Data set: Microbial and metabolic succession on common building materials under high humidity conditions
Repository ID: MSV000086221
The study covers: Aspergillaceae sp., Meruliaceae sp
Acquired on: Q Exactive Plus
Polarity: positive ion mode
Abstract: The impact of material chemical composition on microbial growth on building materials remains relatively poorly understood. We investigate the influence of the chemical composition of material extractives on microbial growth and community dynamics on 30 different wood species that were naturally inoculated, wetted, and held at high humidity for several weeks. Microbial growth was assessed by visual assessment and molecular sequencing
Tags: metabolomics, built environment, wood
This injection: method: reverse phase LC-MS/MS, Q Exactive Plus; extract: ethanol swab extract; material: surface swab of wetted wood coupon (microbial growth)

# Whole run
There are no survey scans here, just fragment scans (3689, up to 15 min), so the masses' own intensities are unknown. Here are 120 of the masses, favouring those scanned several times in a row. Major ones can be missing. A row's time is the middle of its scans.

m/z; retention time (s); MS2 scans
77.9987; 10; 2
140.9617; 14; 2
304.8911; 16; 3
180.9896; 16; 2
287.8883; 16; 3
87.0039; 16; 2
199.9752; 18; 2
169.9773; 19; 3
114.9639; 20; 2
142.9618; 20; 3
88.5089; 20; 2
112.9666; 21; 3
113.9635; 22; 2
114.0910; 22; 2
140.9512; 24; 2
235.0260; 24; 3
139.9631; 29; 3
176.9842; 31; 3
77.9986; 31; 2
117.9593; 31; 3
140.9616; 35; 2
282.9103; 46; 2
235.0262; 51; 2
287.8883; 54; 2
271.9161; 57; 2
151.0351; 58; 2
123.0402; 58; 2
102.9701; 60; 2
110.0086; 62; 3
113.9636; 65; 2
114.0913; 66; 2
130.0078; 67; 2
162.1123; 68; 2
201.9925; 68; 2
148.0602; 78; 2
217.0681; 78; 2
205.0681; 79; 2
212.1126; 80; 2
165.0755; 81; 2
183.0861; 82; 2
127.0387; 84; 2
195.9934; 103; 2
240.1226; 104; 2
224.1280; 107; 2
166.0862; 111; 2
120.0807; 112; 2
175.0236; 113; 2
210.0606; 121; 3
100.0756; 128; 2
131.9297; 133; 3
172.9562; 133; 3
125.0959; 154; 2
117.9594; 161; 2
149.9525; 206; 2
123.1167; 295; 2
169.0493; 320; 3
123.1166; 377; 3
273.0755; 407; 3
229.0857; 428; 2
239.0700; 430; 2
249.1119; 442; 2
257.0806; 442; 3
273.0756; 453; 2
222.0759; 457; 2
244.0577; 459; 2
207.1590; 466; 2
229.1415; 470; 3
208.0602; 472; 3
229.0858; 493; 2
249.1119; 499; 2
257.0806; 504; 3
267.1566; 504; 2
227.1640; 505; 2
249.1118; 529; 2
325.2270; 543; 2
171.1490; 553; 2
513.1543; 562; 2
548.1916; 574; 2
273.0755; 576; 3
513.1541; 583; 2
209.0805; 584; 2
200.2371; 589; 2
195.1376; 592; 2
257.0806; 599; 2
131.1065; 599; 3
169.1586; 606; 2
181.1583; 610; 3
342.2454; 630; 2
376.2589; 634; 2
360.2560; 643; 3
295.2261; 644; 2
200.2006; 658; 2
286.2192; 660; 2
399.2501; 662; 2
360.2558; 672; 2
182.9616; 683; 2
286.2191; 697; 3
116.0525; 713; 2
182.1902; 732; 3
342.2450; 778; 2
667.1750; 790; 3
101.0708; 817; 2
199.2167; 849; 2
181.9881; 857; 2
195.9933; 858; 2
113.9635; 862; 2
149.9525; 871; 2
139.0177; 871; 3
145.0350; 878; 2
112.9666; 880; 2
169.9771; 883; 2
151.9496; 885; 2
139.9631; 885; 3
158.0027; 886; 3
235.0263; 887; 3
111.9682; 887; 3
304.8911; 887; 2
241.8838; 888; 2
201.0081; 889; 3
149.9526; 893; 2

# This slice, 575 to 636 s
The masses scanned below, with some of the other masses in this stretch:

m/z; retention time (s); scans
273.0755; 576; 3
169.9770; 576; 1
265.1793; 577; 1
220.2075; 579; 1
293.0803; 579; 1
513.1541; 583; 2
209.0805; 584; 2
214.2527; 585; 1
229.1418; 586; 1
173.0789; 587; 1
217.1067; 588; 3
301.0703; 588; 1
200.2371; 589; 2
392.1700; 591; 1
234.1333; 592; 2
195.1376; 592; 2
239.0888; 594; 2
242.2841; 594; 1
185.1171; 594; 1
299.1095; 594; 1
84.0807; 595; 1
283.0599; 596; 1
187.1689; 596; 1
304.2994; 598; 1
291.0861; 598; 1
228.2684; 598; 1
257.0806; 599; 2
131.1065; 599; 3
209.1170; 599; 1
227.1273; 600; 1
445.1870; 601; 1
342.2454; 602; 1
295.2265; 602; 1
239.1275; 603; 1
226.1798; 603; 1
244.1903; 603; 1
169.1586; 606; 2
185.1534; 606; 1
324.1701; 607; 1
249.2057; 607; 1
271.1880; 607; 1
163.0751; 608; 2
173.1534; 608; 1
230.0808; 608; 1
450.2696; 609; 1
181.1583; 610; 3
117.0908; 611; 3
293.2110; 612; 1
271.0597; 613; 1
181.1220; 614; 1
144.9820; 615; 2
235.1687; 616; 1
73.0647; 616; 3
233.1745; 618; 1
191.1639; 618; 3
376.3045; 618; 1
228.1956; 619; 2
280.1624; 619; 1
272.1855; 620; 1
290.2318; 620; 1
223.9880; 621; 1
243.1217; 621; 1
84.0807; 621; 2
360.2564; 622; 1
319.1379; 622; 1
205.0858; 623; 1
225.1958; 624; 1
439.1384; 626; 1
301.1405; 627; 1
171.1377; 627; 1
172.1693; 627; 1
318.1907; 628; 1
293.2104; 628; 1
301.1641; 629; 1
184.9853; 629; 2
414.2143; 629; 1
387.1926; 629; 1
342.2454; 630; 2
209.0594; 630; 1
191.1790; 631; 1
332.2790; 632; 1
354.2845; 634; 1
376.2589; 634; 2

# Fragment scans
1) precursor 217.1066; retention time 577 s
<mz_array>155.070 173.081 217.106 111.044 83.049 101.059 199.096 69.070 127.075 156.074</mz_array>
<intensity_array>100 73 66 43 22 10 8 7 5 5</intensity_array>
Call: Composition C10H17O5+; not identified further.
Peaks: 69.070 C5H9+ (C5H8O5 lost); 83.049 C5H7O+ (C5H10O4 lost); 101.059 C5H9O2+ (C5H8O3 lost); 111.044 C6H7O2+ (C4H10O3 lost); 127.075 C7H11O2+ (C3H6O3 lost); 155.070 C8H11O3+ (C2H6O2 lost); 173.081 C8H13O4+ (C2H4O lost); 199.096 C10H15O4+ (H2O lost); 217.106 precursor

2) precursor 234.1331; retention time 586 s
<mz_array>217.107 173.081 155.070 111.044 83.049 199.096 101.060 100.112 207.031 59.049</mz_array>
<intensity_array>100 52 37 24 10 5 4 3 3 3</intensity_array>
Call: Composition C10H20NO5+; not identified further.
Peaks: 83.049 C5H7O+ (C5H13NO4 lost); 101.060 C5H9O2+ (C5H11NO3 lost); 111.044 C6H7O2+; 155.070 C8H11O3+; 173.081 C8H13O4+ (C2H7NO lost); 199.096 C10H15O4+ (H2O + NH3 lost); 217.107 C10H17O5+ (NH3 lost)

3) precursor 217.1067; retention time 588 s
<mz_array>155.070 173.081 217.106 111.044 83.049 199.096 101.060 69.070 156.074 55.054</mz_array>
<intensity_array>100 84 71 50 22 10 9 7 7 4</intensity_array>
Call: Composition C10H17O5+; not identified further.
Peaks: 55.054 C4H7+ (C6H10O5 lost); 69.070 C5H9+ (C5H8O5 lost); 83.049 C5H7O+ (C5H10O4 lost); 101.060 C5H9O2+ (C5H8O3 lost); 111.044 C6H7O2+ (C4H10O3 lost); 155.070 C8H11O3+ (C2H6O2 lost); 173.081 C8H13O4+ (C2H4O lost); 199.096 C10H15O4+ (H2O lost); 217.106 precursor

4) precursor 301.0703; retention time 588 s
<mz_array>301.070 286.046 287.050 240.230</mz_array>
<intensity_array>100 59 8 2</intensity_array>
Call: Composition C16H13O6+; not identified further.
Peaks: 286.046 C15H10O6+•; 301.070 precursor

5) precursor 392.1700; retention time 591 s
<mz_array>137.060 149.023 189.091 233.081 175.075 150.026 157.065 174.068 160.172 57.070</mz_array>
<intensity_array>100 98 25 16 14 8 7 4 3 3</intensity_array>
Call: [M+NH4]+ of C20H22O7: Nortrachelogenin, COc1cc(CC2COC(=O)C2(O)Cc2ccc(O)c(OC)c2)ccc1O, or an isomer much like it.
Candidates for C20H22O7 [M+NH4]+, with the chance of each: Nortrachelogenin, COc1cc(CC2COC(=O)C2(O)Cc2ccc(O)c(OC)c2)ccc1O 0.12; Hydroxymatairesinol, COc1cc(CC2C(=O)OCC2C(O)c2ccc(O)c(OC)c2)ccc1O 0.05; COc1ccc(CC2COC(=O)C2(O)Cc2ccc(O)c(OC)c2)cc1O (in silico) 0.04; other 0.79
Peaks: 137.060 C8H9O2+; 149.023 C8H5O3+; 157.065 C11H9O+; 175.075 C11H11O2+; 189.091 C12H13O2+; 233.081 C13H13O4+ (C7H13NO3 lost)

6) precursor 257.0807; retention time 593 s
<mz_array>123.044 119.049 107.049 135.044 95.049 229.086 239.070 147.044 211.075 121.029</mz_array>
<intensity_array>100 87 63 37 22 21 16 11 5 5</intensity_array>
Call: Ion C15H13O4+, likely [M+H]+ of C15H12O4; structure open.
Peaks: 95.049 C6H7O+ (C9H6O3 lost); 107.049 C7H7O+ (C8H6O3 lost); 119.049 C8H7O+ (C7H6O3 lost); 121.029 C7H5O2+ (C8H8O2 lost); 123.044 C7H7O2+ (C8H6O2 lost); 135.044 C8H7O2+ (C7H6O2 lost); 147.044 C9H7O2+ (C6H6O2 lost); 211.075 C14H11O2+ (CH2O2 lost); 229.086 C14H13O3+ (CO lost); 239.070 C15H11O3+ (H2O lost)

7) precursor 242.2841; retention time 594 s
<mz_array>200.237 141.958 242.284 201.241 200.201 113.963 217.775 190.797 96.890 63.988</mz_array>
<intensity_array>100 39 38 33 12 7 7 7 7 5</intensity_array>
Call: Composition C16H36N+; not identified further.
Peaks: 200.237 C13H30N+ (C3H6 lost); 242.284 precursor

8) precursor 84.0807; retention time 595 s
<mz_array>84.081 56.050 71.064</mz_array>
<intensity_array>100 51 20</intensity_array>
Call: Composition C5H10N+; not identified further.
Candidates for C5H9N [M+H]+, with the chance of each: Pentanenitrile, CCCCC#N 0.16; 2-Methylbutyronitrile, CCC(C)C#N 0.05; 1-methyl-1-azaspiro[2.2]pentane, CN1CC12CC2 0.04; other 0.75
Peaks: 56.050 C3H6N+ (C2H4 lost); 84.081 precursor

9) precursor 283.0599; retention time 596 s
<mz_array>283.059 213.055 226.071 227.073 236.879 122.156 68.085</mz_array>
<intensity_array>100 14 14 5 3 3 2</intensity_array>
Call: Best ion formula, uncertain: C16H11O5+.

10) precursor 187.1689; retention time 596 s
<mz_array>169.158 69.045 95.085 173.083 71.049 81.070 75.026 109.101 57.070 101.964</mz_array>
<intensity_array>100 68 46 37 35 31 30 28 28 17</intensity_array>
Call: Ion C11H23O2+, likely [M+H]+ of C11H22O2; structure open.
Peaks: 57.070 C4H9+ (C7H14O2 lost); 71.049 C4H7O+ (C7H16O lost); 81.070 C6H9+; 95.085 C7H11+; 109.101 C8H13+; 169.158 C11H21O+ (H2O lost)

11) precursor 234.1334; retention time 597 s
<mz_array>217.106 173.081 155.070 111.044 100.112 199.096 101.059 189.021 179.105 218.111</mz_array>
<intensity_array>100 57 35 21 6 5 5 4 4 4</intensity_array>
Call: Composition C10H20NO5+; not identified further.
Peaks: 101.059 C5H9O2+ (C5H11NO3 lost); 111.044 C6H7O2+; 155.070 C8H11O3+; 173.081 C8H13O4+ (C2H7NO lost); 199.096 C10H15O4+ (H2O + NH3 lost); 217.106 C10H17O5+ (NH3 lost)

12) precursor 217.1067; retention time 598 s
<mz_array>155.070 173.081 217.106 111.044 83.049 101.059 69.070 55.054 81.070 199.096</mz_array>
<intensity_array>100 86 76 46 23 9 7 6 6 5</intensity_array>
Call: Composition C10H17O5+; not identified further.
Peaks: 55.054 C4H7+ (C6H10O5 lost); 69.070 C5H9+ (C5H8O5 lost); 81.070 C6H9+ (C4H8O5 lost); 83.049 C5H7O+ (C5H10O4 lost); 101.059 C5H9O2+ (C5H8O3 lost); 111.044 C6H7O2+ (C4H10O3 lost); 155.070 C8H11O3+ (C2H6O2 lost); 173.081 C8H13O4+ (C2H4O lost); 199.096 C10H15O4+ (H2O lost); 217.106 precursor

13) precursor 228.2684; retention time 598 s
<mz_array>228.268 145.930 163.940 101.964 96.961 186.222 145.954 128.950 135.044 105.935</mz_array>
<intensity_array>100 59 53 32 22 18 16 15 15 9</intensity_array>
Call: Best ion formula, uncertain: C15H34N+. Some main peaks are unassigned, so the spectrum may be mixed.

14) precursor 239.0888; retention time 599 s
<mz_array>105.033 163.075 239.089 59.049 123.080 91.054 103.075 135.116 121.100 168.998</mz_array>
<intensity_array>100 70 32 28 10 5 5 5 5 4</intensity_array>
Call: Composition C10H16NaO5+; not identified further. Another ion of the same compound would help confirm this.
Peaks: 59.049 C3H7O+ (C7H9NaO4 lost); 91.054 C7H7+; 103.075 C5H11O2+ (C5H5NaO3 lost); 105.033 C7H5O+; 121.100 C9H13+ (CH3NaO5 lost); 123.080 C8H11O+ (C2H5NaO4 lost); 163.075 C10H11O2+; 239.089 precursor

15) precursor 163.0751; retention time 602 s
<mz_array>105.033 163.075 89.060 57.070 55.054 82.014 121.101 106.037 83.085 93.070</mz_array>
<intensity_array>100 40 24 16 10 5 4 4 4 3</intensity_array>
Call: Composition C10H11O2+; not identified further. May be an in-source fragment.
Peaks: 55.054 C4H7+ (C6H4O2 lost); 105.033 C7H5O+ (C3H6O lost); 163.075 precursor

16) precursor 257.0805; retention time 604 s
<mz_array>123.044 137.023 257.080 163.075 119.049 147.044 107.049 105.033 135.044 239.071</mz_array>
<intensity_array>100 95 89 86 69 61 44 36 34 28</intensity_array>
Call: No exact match. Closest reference: 4-Hydroxychalcone, O=C(C=Cc1ccc(O)cc1)c1ccccc1 ([M+H]+ 225.0910), shifted by +31.9898 (+O2). Formula C15H12O4, [M+H]+. The formula is firmer than the structure.
Peaks: 105.033 C7H5O+ (C8H8O3 lost); 107.049 C7H7O+ (C8H6O3 lost); 119.049 C8H7O+ (C7H6O3 lost); 123.044 C7H7O2+ (C8H6O2 lost); 135.044 C8H7O2+ (C7H6O2 lost); 137.023 C7H5O3+ (C8H8O lost); 147.044 C9H7O2+ (C6H6O2 lost); 257.080 precursor

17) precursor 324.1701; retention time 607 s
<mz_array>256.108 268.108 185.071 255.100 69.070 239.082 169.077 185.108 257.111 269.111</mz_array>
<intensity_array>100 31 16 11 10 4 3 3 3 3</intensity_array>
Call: [M+H]+ of neoechinulin A (C19H21N3O2); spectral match. C=CC(C)(C)c1[nH]c2ccccc2c1C=C1NC(=O)C(C)NC1=O Alternative with the same formula: C=CC(C)(C)c1[nH]c2ccccc2c1Cc1[nH]c(=O)c(C)nc1O.
Peaks: 69.070 C5H9+; 169.077 C11H9N2+ (C8H13NO2 lost); 185.071 C11H9N2O+ (C8H13NO lost); 239.082 C14H11N2O2+ (C5H11N lost); 255.100 C14H13N3O2+•; 256.108 C14H14N3O2+ (C5H8 lost); 268.108 C15H14N3O2+ (C4H8 lost)

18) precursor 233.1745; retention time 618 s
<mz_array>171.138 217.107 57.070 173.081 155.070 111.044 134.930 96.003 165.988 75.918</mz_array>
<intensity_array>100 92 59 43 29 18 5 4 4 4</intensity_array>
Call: Ion C12H25O4+, likely [M+H]+ of C12H24O4; structure open. Likely class: Fatty Acyls.
Candidates for C12H24O4 [M+H]+, with the chance of each: 2-(2-hydroxyethoxy)ethyl octanoate, CCCCCCCC(=O)OCCOCCO 0.13; 2-(2-hydroxyethoxy)ethyl 2-ethylhexanoate, CCCCC(CC)C(=O)OCCOCCO 0.04; other 0.83
Peaks: 57.070 C4H9+ (C8H16O4 lost); 111.044 C6H7O2+; 171.138 C10H19O2+ (C2H6O2 lost)

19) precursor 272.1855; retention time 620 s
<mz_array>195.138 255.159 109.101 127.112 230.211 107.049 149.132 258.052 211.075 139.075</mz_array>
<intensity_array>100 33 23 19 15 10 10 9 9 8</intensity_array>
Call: Ion C14H26NO4+, likely [M+NH4]+ of C14H22O4; structure open.
Peaks: 107.049 C7H7O+; 109.101 C8H13+ (C6H13NO4 lost); 127.112 C8H15O+ (C6H11NO3 lost); 139.075 C8H11O2+ (C6H15NO2 lost); 149.132 C11H17+ (C3H9NO4 lost); 195.138 C12H19O2+ (C2H7NO2 lost); 255.159 C14H23O4+ (NH3 lost)

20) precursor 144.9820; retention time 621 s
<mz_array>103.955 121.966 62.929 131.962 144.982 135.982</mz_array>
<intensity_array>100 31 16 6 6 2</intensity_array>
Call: Reads as inorganic or metal-containing ion.

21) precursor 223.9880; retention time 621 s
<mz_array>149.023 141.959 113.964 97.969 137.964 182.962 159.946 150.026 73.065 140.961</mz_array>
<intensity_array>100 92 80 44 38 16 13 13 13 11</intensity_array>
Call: Reads as inorganic or metal-containing ion.

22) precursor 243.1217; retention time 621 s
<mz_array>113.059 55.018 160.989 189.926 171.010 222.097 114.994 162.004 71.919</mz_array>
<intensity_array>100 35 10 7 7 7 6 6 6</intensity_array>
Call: Formula candidates: C12H19O5+ 0.10. Low-mass fragments fit 113.059 C6H9O2+, 55.018 C3H3O+.

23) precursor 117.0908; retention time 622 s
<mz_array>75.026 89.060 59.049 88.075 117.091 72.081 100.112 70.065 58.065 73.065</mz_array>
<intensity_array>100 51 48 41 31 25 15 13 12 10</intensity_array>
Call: Mass differences fit C2H4 to 89.060. Low-mass fragments fit 89.060 C4H9O2+, 88.075 C4H10NO+, 73.065 C4H9O+, 72.081 C4H10N+, 70.065 C4H8N+, 59.049 C3H7O+, 58.065 C3H8N+. Commonly read as 89.060 (polyethylene glycol unit), though other structures fit.

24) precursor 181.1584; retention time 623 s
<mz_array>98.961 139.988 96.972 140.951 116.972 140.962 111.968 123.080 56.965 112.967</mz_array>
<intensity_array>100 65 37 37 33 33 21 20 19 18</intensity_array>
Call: Best ion formula, uncertain: C12H21O+. Another ion of the same compound would help confirm this. Some main peaks are unassigned, so the spectrum may be mixed.

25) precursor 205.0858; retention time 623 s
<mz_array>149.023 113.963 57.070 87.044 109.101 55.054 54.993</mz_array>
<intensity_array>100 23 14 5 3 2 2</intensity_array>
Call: Likely Monobutyl phthalate, CCCCOC(=O)c1ccccc1C(=O)O (C12H14O4, [M+H-H2O]+).
Candidates for C12H14O4 [M+H-H2O]+, with the chance of each: Monobutyl phthalate, CCCCOC(=O)c1ccccc1C(=O)O 0.73; other 0.27
Peaks: 57.070 C4H9+ (C8H4O3 lost); 87.044 C4H7O2+ (C8H6O lost); 149.023 C8H5O3+ (C4H8 lost)

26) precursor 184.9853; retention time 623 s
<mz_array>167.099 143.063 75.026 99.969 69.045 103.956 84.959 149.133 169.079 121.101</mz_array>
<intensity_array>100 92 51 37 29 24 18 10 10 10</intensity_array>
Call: No annotation.

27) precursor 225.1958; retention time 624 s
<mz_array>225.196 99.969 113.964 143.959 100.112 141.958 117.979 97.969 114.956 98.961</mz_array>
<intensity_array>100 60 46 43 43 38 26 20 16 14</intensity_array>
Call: Best ion formula, uncertain: C13H25N2O+. Some main peaks are unassigned, so the spectrum may be mixed.

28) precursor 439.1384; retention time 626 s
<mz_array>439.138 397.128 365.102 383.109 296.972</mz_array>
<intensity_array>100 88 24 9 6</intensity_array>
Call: [M+H]+ of C24H22O8; a weak lead is Kotanin, COc1cc(C)c2c(OC)cc(=O)oc2c1-c1c(OC)cc(C)c2c(OC)cc(=O)oc12 or something close to it.
Candidates for C24H22O8 [M+H]+, with the chance of each: Kotanin, COc1cc(C)c2c(OC)cc(=O)oc2c1-c1c(OC)cc(C)c2c(OC)cc(=O)oc12 0.22; other 0.78
Peaks: 365.102 C21H17O6+ (C3H6O2 lost); 397.128 C22H21O7+ (C2H2O lost); 439.138 precursor

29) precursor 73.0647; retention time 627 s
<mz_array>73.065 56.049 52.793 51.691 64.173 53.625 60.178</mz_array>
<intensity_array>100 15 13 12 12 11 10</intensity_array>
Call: Composition C4H9O+; not identified further. A better scan would help confirm this.

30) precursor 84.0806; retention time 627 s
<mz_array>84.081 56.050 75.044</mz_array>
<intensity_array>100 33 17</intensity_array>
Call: Ion C5H10N+, likely [M+H]+ of C5H9N; structure open. A better scan would help confirm this.
Peaks: 56.050 C3H6N+ (C2H4 lost); 84.081 precursor

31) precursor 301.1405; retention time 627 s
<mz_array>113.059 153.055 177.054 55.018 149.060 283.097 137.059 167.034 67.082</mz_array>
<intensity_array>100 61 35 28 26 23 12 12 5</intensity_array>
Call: Best ion formula, uncertain: C16H22NaO4+. A better scan would help confirm this.
Peaks: 55.018 C3H3O+; 113.059 C6H9O2+ (C10H13NaO2 lost); 137.059 C8H9O2+ (C8H13NaO2 lost); 149.060 C9H9O2+ (C7H13NaO2 lost); 153.055 C8H9O3+ (C8H13NaO lost); 167.034 C8H7O4+ (C8H15Na lost); 177.054 C10H9O3+ (C6H13NaO lost)

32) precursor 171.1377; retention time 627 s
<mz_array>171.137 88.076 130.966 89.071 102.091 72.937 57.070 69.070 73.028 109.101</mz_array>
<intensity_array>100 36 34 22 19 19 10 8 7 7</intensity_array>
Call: Ion C10H19O2+, likely [M+H]+ of C10H18O2; structure open.

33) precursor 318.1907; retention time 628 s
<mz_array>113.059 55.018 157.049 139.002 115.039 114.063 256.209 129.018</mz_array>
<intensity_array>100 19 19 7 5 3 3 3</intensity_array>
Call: Ion C15H28NO6+, likely [M+NH4]+ of C15H24O6; structure open.
Candidates for C15H24O6 [M+NH4]+, with the chance of each: 2-[2-(2-prop-2-enoyloxypropoxy)propoxy]propyl prop-2-enoate, C=CC(=O)OCC(C)OCC(C)OCC(C)OC(=O)C=C 0.40; C=CC(=O)OCC(C)OCC(C)OC(C)COC(=O)C=C 0.13; C=CC(=O)OC(C)COCC(C)OCC(C)OC(=O)C=C 0.08; C=CC(=O)OCC(C)OC(C)COCC(C)OC(=O)C=C 0.03; 3-[3-(3-prop-2-enoyloxypropoxy)propoxy]propyl prop-2-enoate, C=CC(=O)OCCCOCCCOCCCOC(=O)C=C 0.03; other 0.33
Peaks: 55.018 C3H3O+; 113.059 C6H9O2+; 115.039 C5H7O3+; 157.049 C7H9O4+ (C8H19NO2 lost)

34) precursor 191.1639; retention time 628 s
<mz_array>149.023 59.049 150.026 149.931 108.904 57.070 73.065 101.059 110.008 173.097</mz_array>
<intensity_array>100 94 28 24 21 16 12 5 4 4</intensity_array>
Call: Ion C10H23O3+, likely [M+H]+ of C10H22O3; structure open. Some main peaks are unassigned, so the spectrum may be mixed.

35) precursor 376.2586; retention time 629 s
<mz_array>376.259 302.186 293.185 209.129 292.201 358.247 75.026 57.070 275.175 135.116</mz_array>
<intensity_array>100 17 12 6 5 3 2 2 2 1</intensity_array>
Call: Likely CC(C)(C)C(=O)Nc1cc(NC(=O)C(C)(C)C)cc(NC(=O)C(C)(C)C)c1 (C21H33N3O3, [M+H]+). Likely class: Benzene and substituted derivatives.
Candidates for C21H33N3O3 [M+H]+, with the chance of each: CC(C)(C)C(=O)Nc1cc(NC(=O)C(C)(C)C)cc(NC(=O)C(C)(C)C)c1 0.76; other 0.24
Peaks: 57.070 C4H9+; 135.116 C10H15+; 209.129 C11H17N2O2+ (C10H17NO lost); 275.175 C16H23N2O2+ (C5H11NO lost); 292.201 C16H26N3O2+ (C5H8O lost); 293.185 C16H25N2O3+ (C5H9N lost); 302.186 C17H24N3O2+ (C4H10O lost); 358.247 C21H32N3O2+ (H2O lost); 376.259 precursor

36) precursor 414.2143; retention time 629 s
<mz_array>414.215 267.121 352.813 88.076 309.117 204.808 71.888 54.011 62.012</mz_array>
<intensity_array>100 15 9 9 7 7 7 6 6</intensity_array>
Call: Best ion formula, uncertain: C21H33KN3O3+. Another ion of the same compound would help confirm this.

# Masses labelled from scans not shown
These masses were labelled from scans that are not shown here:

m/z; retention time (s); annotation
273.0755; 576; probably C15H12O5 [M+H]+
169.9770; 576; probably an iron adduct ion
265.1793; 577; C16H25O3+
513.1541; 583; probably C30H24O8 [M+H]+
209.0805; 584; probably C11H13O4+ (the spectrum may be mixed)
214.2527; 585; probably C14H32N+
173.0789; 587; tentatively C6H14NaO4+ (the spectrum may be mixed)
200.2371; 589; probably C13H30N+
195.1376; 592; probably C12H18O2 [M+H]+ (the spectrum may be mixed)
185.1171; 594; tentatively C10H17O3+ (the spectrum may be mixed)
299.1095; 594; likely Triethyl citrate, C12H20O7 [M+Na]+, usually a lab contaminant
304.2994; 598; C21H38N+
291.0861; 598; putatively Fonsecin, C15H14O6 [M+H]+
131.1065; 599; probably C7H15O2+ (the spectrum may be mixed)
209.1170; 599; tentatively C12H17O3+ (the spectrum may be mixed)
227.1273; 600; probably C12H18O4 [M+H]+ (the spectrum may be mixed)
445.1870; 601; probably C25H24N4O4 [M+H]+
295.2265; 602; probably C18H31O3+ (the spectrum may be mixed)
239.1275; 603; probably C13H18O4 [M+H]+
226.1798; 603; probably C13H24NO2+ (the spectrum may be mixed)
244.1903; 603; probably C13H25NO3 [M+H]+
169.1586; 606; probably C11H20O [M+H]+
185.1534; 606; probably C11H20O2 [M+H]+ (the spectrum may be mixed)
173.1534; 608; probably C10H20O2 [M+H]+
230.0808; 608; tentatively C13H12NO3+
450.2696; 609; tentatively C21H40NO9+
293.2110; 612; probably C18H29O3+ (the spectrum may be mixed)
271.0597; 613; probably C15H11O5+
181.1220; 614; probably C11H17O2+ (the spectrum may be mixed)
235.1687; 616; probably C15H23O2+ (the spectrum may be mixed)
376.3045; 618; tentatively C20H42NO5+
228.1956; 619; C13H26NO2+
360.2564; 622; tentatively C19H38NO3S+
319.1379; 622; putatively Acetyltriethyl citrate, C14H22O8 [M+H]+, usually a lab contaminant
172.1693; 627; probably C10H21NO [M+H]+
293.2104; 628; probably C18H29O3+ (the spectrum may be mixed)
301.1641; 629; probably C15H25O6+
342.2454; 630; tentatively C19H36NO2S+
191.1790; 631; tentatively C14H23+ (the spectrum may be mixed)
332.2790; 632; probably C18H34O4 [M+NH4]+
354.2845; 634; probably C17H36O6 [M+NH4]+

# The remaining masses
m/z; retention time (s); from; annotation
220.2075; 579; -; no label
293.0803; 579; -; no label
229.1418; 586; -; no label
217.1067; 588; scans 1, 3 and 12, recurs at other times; C10H17O5+ (perhaps background, or a peak's tail)
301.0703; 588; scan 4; C16H13O6+
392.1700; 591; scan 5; Nortrachelogenin or an isomer, C20H22O7 [M+NH4]+
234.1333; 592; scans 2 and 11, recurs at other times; C10H20NO5+ (perhaps background, or a peak's tail)
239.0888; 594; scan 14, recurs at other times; probably C10H16NaO5+ (perhaps background, or a peak's tail)
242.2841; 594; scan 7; C16H36N+
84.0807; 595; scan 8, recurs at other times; C5H10N+ (perhaps background, or a peak's tail)
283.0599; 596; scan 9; tentatively C16H11O5+
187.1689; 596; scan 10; probably C11H22O2 [M+H]+
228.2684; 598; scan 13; tentatively C15H34N+ (the spectrum may be mixed)
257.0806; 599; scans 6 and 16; probably C15H12O4 [M+H]+
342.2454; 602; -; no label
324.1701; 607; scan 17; putatively neoechinulin A or an isomer, C19H21N3O2 [M+H]+
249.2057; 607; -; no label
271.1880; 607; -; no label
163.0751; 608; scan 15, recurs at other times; C10H11O2+ (perhaps background, or a peak's tail)
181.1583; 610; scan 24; tentatively C12H21O+ (the spectrum may be mixed)
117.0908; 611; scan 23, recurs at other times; no label (perhaps background, or a peak's tail)
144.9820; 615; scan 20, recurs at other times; probably an inorganic or metal-containing ion (perhaps background, or a peak's tail)
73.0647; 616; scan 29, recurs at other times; probably C4H9O+ (perhaps background, or a peak's tail)
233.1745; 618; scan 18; probably C12H24O4 [M+H]+
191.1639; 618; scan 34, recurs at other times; probably C10H22O3 [M+H]+ (the spectrum may be mixed) (perhaps background, or a peak's tail)
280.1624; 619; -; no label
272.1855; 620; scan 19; probably C14H22O4 [M+NH4]+
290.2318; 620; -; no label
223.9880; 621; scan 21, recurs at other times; probably an inorganic or metal-containing ion (perhaps background, or a peak's tail)
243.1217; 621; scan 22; no label
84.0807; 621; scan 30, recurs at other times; probably C5H9N [M+H]+ (perhaps background, or a peak's tail)
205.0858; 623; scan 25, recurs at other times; likely Monobutyl phthalate, C12H14O4 [M+H-H2O]+, usually a lab contaminant (perhaps background, or a peak's tail)
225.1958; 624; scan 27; tentatively C13H25N2O+ (the spectrum may be mixed)
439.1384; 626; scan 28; tentatively Kotanin or an isomer, C24H22O8 [M+H]+
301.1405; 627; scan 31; tentatively C16H22NaO4+
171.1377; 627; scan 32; probably C10H18O2 [M+H]+
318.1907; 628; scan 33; probably C15H24O6 [M+NH4]+
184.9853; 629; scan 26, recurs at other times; no label (perhaps background, or a peak's tail)
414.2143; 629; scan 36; tentatively C21H33KN3O3+
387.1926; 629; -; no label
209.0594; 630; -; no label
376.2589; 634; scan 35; likely CC(C)(C)C(=O)Nc1cc(NC(=O)C(C)(C)C)cc(NC(=O)C(C)(C)C)c1, C21H33N3O3 [M+H]+, usually a lab contaminant